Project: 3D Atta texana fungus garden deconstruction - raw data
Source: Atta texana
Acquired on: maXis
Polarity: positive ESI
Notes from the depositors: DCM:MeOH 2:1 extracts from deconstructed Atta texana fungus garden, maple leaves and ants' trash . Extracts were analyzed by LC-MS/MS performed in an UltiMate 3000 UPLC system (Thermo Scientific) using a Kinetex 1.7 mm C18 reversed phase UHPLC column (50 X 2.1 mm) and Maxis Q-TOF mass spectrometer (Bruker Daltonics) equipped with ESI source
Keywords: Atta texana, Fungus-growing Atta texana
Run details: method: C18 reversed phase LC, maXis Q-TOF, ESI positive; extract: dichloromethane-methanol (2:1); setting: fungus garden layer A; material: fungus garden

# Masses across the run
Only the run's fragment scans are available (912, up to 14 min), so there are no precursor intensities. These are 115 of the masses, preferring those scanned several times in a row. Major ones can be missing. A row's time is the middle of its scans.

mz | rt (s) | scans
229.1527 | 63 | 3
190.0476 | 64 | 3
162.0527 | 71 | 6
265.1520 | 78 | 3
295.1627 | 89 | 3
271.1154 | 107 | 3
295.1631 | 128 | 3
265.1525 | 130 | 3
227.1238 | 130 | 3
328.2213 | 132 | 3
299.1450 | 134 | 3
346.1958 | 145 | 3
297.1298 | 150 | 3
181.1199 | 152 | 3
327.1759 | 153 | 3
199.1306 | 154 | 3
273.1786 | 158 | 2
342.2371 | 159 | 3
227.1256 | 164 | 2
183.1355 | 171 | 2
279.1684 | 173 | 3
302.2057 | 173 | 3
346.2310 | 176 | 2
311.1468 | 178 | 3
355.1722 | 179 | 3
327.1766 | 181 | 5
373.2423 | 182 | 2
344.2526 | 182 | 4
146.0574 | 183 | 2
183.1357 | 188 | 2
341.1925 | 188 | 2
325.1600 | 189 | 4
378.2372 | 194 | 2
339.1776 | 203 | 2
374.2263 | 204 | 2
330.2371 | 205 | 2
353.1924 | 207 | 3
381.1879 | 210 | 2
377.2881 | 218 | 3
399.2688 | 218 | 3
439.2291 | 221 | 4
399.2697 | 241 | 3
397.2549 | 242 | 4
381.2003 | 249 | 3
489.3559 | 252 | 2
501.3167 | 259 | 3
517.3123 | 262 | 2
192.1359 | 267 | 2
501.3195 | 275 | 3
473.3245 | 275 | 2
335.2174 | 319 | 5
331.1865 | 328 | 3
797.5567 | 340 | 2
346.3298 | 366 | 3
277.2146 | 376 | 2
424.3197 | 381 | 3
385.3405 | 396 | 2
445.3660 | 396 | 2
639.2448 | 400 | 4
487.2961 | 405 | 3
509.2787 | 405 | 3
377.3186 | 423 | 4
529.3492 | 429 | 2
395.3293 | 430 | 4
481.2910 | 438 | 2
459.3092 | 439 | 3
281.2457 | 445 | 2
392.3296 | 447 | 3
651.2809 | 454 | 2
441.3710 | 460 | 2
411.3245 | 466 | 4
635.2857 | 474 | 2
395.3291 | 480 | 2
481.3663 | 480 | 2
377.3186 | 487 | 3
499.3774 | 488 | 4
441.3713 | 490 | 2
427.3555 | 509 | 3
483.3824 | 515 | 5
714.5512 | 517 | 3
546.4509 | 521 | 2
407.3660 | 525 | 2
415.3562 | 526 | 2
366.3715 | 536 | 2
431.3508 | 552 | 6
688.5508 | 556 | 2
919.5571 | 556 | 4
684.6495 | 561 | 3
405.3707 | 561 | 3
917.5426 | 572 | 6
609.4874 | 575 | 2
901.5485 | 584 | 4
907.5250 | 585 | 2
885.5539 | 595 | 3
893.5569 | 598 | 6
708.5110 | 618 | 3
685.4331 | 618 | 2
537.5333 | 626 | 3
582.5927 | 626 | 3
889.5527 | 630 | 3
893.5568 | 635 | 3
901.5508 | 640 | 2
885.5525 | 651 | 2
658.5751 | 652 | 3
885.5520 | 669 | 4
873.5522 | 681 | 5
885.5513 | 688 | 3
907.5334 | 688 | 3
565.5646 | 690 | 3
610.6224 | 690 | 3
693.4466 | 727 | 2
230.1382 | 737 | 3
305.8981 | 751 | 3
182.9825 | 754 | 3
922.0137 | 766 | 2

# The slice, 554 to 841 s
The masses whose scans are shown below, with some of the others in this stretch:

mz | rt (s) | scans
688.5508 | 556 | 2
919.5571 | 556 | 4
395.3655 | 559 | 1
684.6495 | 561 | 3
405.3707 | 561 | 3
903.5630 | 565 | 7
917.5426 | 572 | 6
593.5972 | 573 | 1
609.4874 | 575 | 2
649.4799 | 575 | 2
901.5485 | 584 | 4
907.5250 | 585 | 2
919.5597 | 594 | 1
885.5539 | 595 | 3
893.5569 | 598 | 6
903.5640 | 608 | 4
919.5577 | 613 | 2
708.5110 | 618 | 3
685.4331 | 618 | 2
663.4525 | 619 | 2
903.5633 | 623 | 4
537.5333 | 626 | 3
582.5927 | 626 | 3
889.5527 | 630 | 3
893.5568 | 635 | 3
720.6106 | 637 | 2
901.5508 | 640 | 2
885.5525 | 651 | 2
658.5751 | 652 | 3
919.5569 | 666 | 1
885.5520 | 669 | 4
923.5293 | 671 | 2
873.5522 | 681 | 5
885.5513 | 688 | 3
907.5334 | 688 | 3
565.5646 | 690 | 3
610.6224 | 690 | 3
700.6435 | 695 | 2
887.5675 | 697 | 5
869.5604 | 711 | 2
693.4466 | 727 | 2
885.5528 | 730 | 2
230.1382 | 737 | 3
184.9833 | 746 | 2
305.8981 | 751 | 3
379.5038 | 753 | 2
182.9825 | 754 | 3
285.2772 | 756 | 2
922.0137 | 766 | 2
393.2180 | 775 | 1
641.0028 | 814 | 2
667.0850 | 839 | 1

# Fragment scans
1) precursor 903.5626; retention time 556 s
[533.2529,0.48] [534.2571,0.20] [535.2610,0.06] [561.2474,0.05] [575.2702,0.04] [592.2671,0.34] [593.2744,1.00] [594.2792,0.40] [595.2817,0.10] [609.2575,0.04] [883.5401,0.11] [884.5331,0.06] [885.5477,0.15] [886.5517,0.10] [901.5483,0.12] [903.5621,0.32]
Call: Tentative composition C55H75N4O7+.
Annotated peaks:
903.5621 = C55H75N4O7+ (precursor)
885.5477 = C55H73N4O6+ loss of H2O
609.2575 = C36H37N2O7+
593.2744 = C35H37N4O5+
592.2671 = C37H38NO6+
561.2474 = C34H33N4O4+

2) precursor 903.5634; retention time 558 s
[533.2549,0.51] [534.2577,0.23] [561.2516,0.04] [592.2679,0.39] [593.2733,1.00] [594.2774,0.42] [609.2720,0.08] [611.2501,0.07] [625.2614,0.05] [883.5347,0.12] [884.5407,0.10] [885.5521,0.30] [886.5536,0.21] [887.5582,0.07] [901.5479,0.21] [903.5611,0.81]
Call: Tentative composition C55H75N4O7+.
Annotated peaks:
903.5611 = C55H75N4O7+ (precursor)
885.5521 = C55H73N4O6+ loss of H2O
611.2501 = C34H35N4O7+
609.2720 = C35H37N4O6+
593.2733 = C35H37N4O5+
592.2679 = C37H38NO6+
561.2516 = C34H33N4O4+

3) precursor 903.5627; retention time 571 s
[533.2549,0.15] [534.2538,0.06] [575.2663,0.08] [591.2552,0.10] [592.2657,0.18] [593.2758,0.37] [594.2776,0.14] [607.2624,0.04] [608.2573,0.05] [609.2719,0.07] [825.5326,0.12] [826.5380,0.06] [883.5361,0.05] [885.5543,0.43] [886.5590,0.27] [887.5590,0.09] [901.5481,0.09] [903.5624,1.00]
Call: Likely formula C55H74N4O7 ([M+H]+, ion C55H75N4O7+). Class: Tetrapyrroles and derivatives.
Annotated peaks:
903.5624 = C55H75N4O7+ (precursor)
886.5590 = C55H74N4O6+•
885.5543 = C55H73N4O6+ loss of H2O
825.5326 = C53H69N4O4+ loss of C2H6O3
609.2719 = C35H37N4O6+
593.2758 = C35H37N4O5+
592.2657 = C37H38NO6+
575.2663 = C35H35N4O4+

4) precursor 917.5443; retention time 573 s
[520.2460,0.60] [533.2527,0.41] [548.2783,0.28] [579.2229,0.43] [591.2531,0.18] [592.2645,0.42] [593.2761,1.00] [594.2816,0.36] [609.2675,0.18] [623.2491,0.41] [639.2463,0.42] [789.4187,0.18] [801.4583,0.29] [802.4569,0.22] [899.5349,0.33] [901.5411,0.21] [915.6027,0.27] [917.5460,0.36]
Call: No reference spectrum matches. No confident formula. Precursor loses H2O to 899.5349.

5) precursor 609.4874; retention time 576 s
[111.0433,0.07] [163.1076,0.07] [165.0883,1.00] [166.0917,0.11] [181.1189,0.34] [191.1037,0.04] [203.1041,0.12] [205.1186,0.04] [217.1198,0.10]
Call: Tentative composition C40H65O4+. A better scan would help confirm this. Much of the strong signal is not assigned to this ion.

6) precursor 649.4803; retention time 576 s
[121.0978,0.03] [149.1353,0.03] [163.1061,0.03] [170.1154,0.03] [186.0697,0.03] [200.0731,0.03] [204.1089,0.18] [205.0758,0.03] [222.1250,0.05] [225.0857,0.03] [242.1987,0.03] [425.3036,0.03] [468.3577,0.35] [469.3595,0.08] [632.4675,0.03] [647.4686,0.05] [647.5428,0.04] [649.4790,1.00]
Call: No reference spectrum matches. No confident formula.

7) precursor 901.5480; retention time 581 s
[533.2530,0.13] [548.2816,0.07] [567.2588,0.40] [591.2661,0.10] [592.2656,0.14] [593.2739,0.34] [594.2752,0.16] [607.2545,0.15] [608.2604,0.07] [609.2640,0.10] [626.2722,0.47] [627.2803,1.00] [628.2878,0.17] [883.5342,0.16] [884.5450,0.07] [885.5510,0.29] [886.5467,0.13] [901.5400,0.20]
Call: Tentative composition C55H73N4O7+. A better scan would help confirm this.
Annotated peaks:
883.5342 = C55H71N4O6+ loss of H2O
628.2878 = C35H40N4O7+•
627.2803 = C35H39N4O7+
626.2722 = C35H38N4O7+•
607.2545 = C35H35N4O6+
593.2739 = C35H37N4O5+
592.2656 = C35H36N4O5+•
567.2588 = C33H35N4O5+

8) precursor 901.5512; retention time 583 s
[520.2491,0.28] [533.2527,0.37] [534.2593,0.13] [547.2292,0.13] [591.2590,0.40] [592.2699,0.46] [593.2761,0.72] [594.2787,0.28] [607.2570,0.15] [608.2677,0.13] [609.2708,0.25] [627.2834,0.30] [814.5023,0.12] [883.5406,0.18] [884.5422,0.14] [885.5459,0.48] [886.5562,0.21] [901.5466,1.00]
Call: Tentative composition C55H73N4O7+. A better scan would help confirm this.
Annotated peaks:
901.5466 = C55H73N4O7+ (precursor)
884.5422 = C55H72N4O6+•
883.5406 = C55H71N4O6+ loss of H2O
814.5023 = C53H68NO6+ loss of C2H5N3O
609.2708 = C35H37N4O6+
607.2570 = C35H35N4O6+
593.2761 = C35H37N4O5+
592.2699 = C37H38NO6+
591.2590 = C35H35N4O5+
547.2292 = C30H33N3O7+•
534.2593 = C30H36N3O6+
520.2491 = C34H34NO4+

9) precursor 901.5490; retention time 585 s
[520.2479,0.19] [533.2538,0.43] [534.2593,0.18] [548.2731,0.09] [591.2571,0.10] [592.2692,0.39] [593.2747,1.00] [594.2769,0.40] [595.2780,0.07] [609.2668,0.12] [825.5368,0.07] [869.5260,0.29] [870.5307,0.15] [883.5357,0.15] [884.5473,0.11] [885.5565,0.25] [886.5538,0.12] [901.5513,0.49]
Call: Tentative composition C55H73N4O7+. A better scan would help confirm this.
Annotated peaks:
901.5513 = C55H73N4O7+ (precursor)
884.5473 = C55H72N4O6+•
883.5357 = C55H71N4O6+ loss of H2O
870.5307 = C54H70N4O6+•
593.2747 = C35H37N4O5+
592.2692 = C37H38NO6+
591.2571 = C35H35N4O5+
548.2731 = C31H38N3O6+
520.2479 = C34H34NO4+

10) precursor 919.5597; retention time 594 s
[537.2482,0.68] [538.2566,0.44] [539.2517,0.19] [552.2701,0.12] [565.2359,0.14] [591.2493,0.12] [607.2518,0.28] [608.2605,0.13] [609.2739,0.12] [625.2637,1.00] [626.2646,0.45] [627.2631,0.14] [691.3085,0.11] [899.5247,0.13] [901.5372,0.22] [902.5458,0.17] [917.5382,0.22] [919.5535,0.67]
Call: Tentative composition C55H75N4O8+. A better scan would help confirm this.
Annotated peaks:
919.5535 = C55H75N4O8+ (precursor)
691.3085 = C40H43N4O7+
625.2637 = C35H37N4O7+
609.2739 = C37H39NO7+•
608.2605 = C35H36N4O6+•
607.2518 = C35H35N4O6+
591.2493 = C36H35N2O6+
552.2701 = C30H38N3O7+

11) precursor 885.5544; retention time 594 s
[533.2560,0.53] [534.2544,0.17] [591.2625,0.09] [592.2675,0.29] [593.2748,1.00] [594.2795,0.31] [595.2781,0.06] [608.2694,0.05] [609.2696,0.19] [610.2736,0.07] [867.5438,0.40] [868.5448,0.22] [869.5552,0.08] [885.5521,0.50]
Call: Tentative composition C55H73N4O6+. A better scan would help confirm this.
Annotated peaks:
885.5521 = C55H73N4O6+ (precursor)
868.5448 = C55H72N4O5+•
867.5438 = C55H71N4O5+ loss of H2O
609.2696 = C35H37N4O6+
593.2748 = C35H37N4O5+
592.2675 = C37H38NO6+
591.2625 = C35H35N4O5+
534.2544 = C39H34O2+•
533.2560 = C33H33N4O3+

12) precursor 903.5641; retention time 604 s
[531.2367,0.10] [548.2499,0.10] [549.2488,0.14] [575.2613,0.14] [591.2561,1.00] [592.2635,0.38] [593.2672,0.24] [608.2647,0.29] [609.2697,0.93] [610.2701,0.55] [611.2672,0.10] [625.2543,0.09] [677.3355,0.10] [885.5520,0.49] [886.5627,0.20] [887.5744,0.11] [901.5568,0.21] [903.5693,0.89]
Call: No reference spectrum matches. No confident formula. Precursor loses H2O to 885.5520.

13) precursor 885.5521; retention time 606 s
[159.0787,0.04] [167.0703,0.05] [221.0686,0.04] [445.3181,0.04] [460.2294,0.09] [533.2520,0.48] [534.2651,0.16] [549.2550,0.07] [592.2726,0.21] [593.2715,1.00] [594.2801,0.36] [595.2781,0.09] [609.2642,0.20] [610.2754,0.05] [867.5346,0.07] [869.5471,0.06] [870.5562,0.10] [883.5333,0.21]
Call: Tentative composition C55H73N4O6+. This ion alone may not settle the call.

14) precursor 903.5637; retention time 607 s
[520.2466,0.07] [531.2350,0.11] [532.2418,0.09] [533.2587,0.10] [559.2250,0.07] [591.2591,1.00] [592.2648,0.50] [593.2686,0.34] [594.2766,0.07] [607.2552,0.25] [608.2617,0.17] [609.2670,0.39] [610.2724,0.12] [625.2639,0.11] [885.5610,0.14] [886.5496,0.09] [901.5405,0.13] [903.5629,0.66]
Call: Likely formula C55H74N4O7 ([M+H]+, ion C55H75N4O7+).
Annotated peaks:
903.5629 = C55H75N4O7+ (precursor)
625.2639 = C35H37N4O7+
608.2617 = C37H38NO7+
607.2552 = C35H35N4O6+
591.2591 = C35H35N4O5+
559.2250 = C35H31N2O5+
532.2418 = C30H34N3O6+
531.2350 = C32H35O7+
520.2466 = C34H34NO4+

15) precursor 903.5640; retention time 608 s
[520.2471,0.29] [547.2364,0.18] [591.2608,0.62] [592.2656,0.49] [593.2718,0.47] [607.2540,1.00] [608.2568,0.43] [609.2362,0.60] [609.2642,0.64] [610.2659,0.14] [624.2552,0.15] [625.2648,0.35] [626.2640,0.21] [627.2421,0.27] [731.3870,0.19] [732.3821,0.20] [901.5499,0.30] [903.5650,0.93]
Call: Likely formula C55H74N4O7 ([M+H]+, ion C55H75N4O7+). Class: Tetrapyrroles and derivatives.
Annotated peaks:
903.5650 = C55H75N4O7+ (precursor)
625.2648 = C35H37N4O7+
624.2552 = C35H36N4O7+•
609.2362 = C34H33N4O7+
607.2540 = C35H35N4O6+
592.2656 = C35H36N4O5+•
591.2608 = C35H35N4O5+
547.2364 = C33H31N4O4+
520.2471 = C34H34NO4+
Possible structures for C55H74N4O7 [M+H]+ (probability):
C=Cc1c(C)c2cc3nc(c4c5nc(cc6[nH]c(cc1[nH]2)c(C)c6CC)C(C)=C5C(=O)OC4(O)C(=O)OC)C(CCC(=O)OCC=C(C)CCCC(C)CCCC(C)CCCC(C)C)C3C (9%)
CCC1=C(C)C2=NC1=CC1=C(C)C3=C(O)C(O)(C(=O)OC)C(=C4NC(=CC5=NC(=C2)C(C(C)=O)=C5C)C(C)C4CCC(=O)OCC=C(C)CCCC(C)CCCC(C)CCCC(C)C)C3=N1 (6%)
none of these (85%)

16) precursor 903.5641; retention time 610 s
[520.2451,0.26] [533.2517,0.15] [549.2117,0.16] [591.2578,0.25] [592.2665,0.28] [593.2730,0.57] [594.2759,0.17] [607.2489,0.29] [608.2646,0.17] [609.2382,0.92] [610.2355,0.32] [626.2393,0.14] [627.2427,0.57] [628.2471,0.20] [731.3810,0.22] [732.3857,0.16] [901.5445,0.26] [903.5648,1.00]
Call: Tentative composition C55H75N4O7+. A better scan would help confirm this.

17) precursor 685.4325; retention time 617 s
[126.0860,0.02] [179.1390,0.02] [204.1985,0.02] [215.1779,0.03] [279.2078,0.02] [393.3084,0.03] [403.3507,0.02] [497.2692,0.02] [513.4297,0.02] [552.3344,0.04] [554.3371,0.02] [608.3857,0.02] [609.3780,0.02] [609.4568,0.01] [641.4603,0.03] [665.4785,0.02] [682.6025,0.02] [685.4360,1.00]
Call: Tentative composition C42H63NaO4P+. This ion alone may not settle the call.

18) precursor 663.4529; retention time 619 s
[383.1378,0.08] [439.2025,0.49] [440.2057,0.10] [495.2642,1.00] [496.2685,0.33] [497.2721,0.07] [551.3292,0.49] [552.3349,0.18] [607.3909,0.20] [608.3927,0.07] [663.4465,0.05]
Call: Level 2: Tris(2,4-di-tert-butylphenyl)phosphate | C42H63O4P | [M+H]+ | CC(C)(C)c1cc(C(C)(C)C)ccc1OP(=O)(Oc1ccc(C(C)(C)C)cc1C(C)(C)C)Oc1ccc(C(C)(C)C)cc1C(C)(C)C. Compound class: Organic acids and derivatives / Organic phosphoric acids and derivatives.
Annotated peaks:
663.4465 = C42H64O4P+ (precursor)
607.3909 = C38H56O4P+ loss of C4H8
551.3292 = C34H48O4P+
495.2642 = C30H40O4P+
439.2025 = C26H32O4P+

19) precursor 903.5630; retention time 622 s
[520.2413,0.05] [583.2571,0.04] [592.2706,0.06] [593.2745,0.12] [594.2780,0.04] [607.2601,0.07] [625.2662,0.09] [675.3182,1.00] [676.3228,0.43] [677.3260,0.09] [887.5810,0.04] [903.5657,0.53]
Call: Likely formula C55H74N4O7 ([M+H]+, ion C55H75N4O7+). A better scan would help confirm this.
Annotated peaks:
903.5657 = C55H75N4O7+ (precursor)
675.3182 = C40H43N4O6+
625.2662 = C35H37N4O7+
593.2745 = C35H37N4O5+
592.2706 = C37H38NO6+
583.2571 = C33H35N4O6+
520.2413 = C29H34N3O6+
Possible structures for C55H74N4O7 [M+H]+ (probability):
CCC1=C(C)C2=NC1=CC1=C(C)C3=C(O)C(O)(C(=O)OC)C(=C4NC(=CC5=NC(=C2)C(C(C)=O)=C5C)C(C)C4CCC(=O)OCC=C(C)CCCC(C)CCCC(C)CCCC(C)C)C3=N1 (5%)
C=Cc1c(C)c2cc3nc(c4c5nc(cc6[nH]c(cc1[nH]2)c(C)c6CC)C(C)=C5C(=O)OC4(O)C(=O)OC)C(CCC(=O)OCC=C(C)CCCC(C)CCCC(C)CCCC(C)C)C3C (5%)
none of these (90%)

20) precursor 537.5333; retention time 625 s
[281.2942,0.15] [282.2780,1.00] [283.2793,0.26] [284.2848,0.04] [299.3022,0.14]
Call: Tentatively N-[2-(hexadecanoylamino)ethyl]hexadecanamide, CCCCCCCCCCCCCCCC(=O)NCCNC(=O)CCCCCCCCCCCCCCC or a related isomer (C34H68N2O2, [M+H]+). Class: Fatty Acyls.
Annotated peaks:
282.2780 = C18H36NO+
281.2942 = C18H37N2+

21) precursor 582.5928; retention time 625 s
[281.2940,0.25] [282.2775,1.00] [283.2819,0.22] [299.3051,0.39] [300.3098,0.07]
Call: Likely formula C36H72N2O2 ([M+NH4]+, ion C36H76N3O2+).
Annotated peaks:
299.3051 = C18H39N2O+
282.2775 = C18H36NO+
281.2940 = C18H37N2+
Possible structures for C36H72N2O2 [M+NH4]+ (probability):
N-[2-(hexadecanoylamino)ethyl]octadecanamide, CCCCCCCCCCCCCCCCCC(=O)NCCNC(=O)CCCCCCCCCCCCCCC (48%)
none of these (52%)

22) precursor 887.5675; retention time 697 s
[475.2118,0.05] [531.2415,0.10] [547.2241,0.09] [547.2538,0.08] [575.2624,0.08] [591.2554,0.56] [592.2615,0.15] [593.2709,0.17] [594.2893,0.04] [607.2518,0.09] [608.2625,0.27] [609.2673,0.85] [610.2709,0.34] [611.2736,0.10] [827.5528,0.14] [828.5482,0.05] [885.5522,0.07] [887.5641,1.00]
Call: Composition C55H75N4O6+; not identified further. A better scan would help confirm this.

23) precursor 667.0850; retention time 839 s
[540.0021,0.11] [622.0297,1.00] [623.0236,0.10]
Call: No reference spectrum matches. Tentative formulas, best first: C19H28N2O22P+, score 0.10. Precursor loses C2H7N to 622.0297.

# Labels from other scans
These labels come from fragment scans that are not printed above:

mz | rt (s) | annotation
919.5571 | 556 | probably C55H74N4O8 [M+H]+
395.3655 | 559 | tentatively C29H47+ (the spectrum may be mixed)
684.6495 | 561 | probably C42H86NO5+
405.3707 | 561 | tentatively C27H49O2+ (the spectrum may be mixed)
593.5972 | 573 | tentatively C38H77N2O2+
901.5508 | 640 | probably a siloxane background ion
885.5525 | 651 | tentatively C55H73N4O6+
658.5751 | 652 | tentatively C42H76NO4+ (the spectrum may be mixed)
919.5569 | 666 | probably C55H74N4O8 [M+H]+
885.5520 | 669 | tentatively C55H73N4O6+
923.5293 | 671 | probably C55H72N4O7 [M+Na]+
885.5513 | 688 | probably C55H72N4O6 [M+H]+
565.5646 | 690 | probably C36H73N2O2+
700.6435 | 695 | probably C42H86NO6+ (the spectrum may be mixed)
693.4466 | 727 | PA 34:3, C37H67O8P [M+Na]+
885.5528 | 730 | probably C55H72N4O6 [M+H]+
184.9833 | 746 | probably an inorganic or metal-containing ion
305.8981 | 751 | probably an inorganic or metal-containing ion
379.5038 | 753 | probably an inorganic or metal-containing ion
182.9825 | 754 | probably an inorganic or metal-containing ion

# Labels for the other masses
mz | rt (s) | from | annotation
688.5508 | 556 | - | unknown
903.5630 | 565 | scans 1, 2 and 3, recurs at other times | probably C55H74N4O7 [M+H]+ (perhaps background, or a peak's tail)
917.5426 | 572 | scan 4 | unknown
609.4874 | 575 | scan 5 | tentatively C40H65O4+ (the spectrum may be mixed)
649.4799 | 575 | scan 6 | unknown
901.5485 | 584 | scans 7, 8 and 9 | tentatively C55H73N4O7+
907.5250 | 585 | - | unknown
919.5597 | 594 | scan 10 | tentatively C55H75N4O8+
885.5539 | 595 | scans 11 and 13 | tentatively C55H73N4O6+
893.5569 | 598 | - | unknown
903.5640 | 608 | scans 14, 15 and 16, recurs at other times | probably C55H74N4O7 [M+H]+ (perhaps background, or a peak's tail)
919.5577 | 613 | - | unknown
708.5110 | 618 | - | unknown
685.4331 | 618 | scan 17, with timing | probably [M+Na]+ of the molecule that gives 663.4525 (putatively Tris(2,4-di-tert-butylphenyl)phosphate), usually a lab contaminant
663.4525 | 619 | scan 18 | putatively Tris(2,4-di-tert-butylphenyl)phosphate, C42H63O4P [M+H]+, usually a lab contaminant
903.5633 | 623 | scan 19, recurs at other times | probably C55H74N4O7 [M+H]+ (perhaps background, or a peak's tail)
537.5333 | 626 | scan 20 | tentatively N-[2-(hexadecanoylamino)ethyl]hexadecanamide or an isomer, C34H68N2O2 [M+H]+, usually a lab contaminant
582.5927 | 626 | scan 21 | probably C36H72N2O2 [M+NH4]+
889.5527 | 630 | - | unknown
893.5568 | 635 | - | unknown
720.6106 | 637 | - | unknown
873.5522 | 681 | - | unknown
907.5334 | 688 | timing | probably [M+Na]+ of the molecule that gives 885.5513 (C55H72N4O6)
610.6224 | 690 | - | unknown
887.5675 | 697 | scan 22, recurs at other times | probably C55H75N4O6+ (perhaps background, or a peak's tail)
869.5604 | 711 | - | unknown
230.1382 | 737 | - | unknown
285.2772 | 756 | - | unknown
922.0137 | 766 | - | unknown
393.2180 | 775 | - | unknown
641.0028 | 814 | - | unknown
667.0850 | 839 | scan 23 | unknown

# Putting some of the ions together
- At 619 s, 2 masses probably come from one molecule, putatively Tris(2,4-di-tert-butylphenyl)phosphate (C42H63O4P), usually a lab contaminant: 663.4525 [M+H]+ and 685.4331 [M+Na]+.
- At 688 s, 2 masses probably come from one molecule, C55H72N4O6: 885.5513 [M+H]+ and 907.5334 [M+Na]+.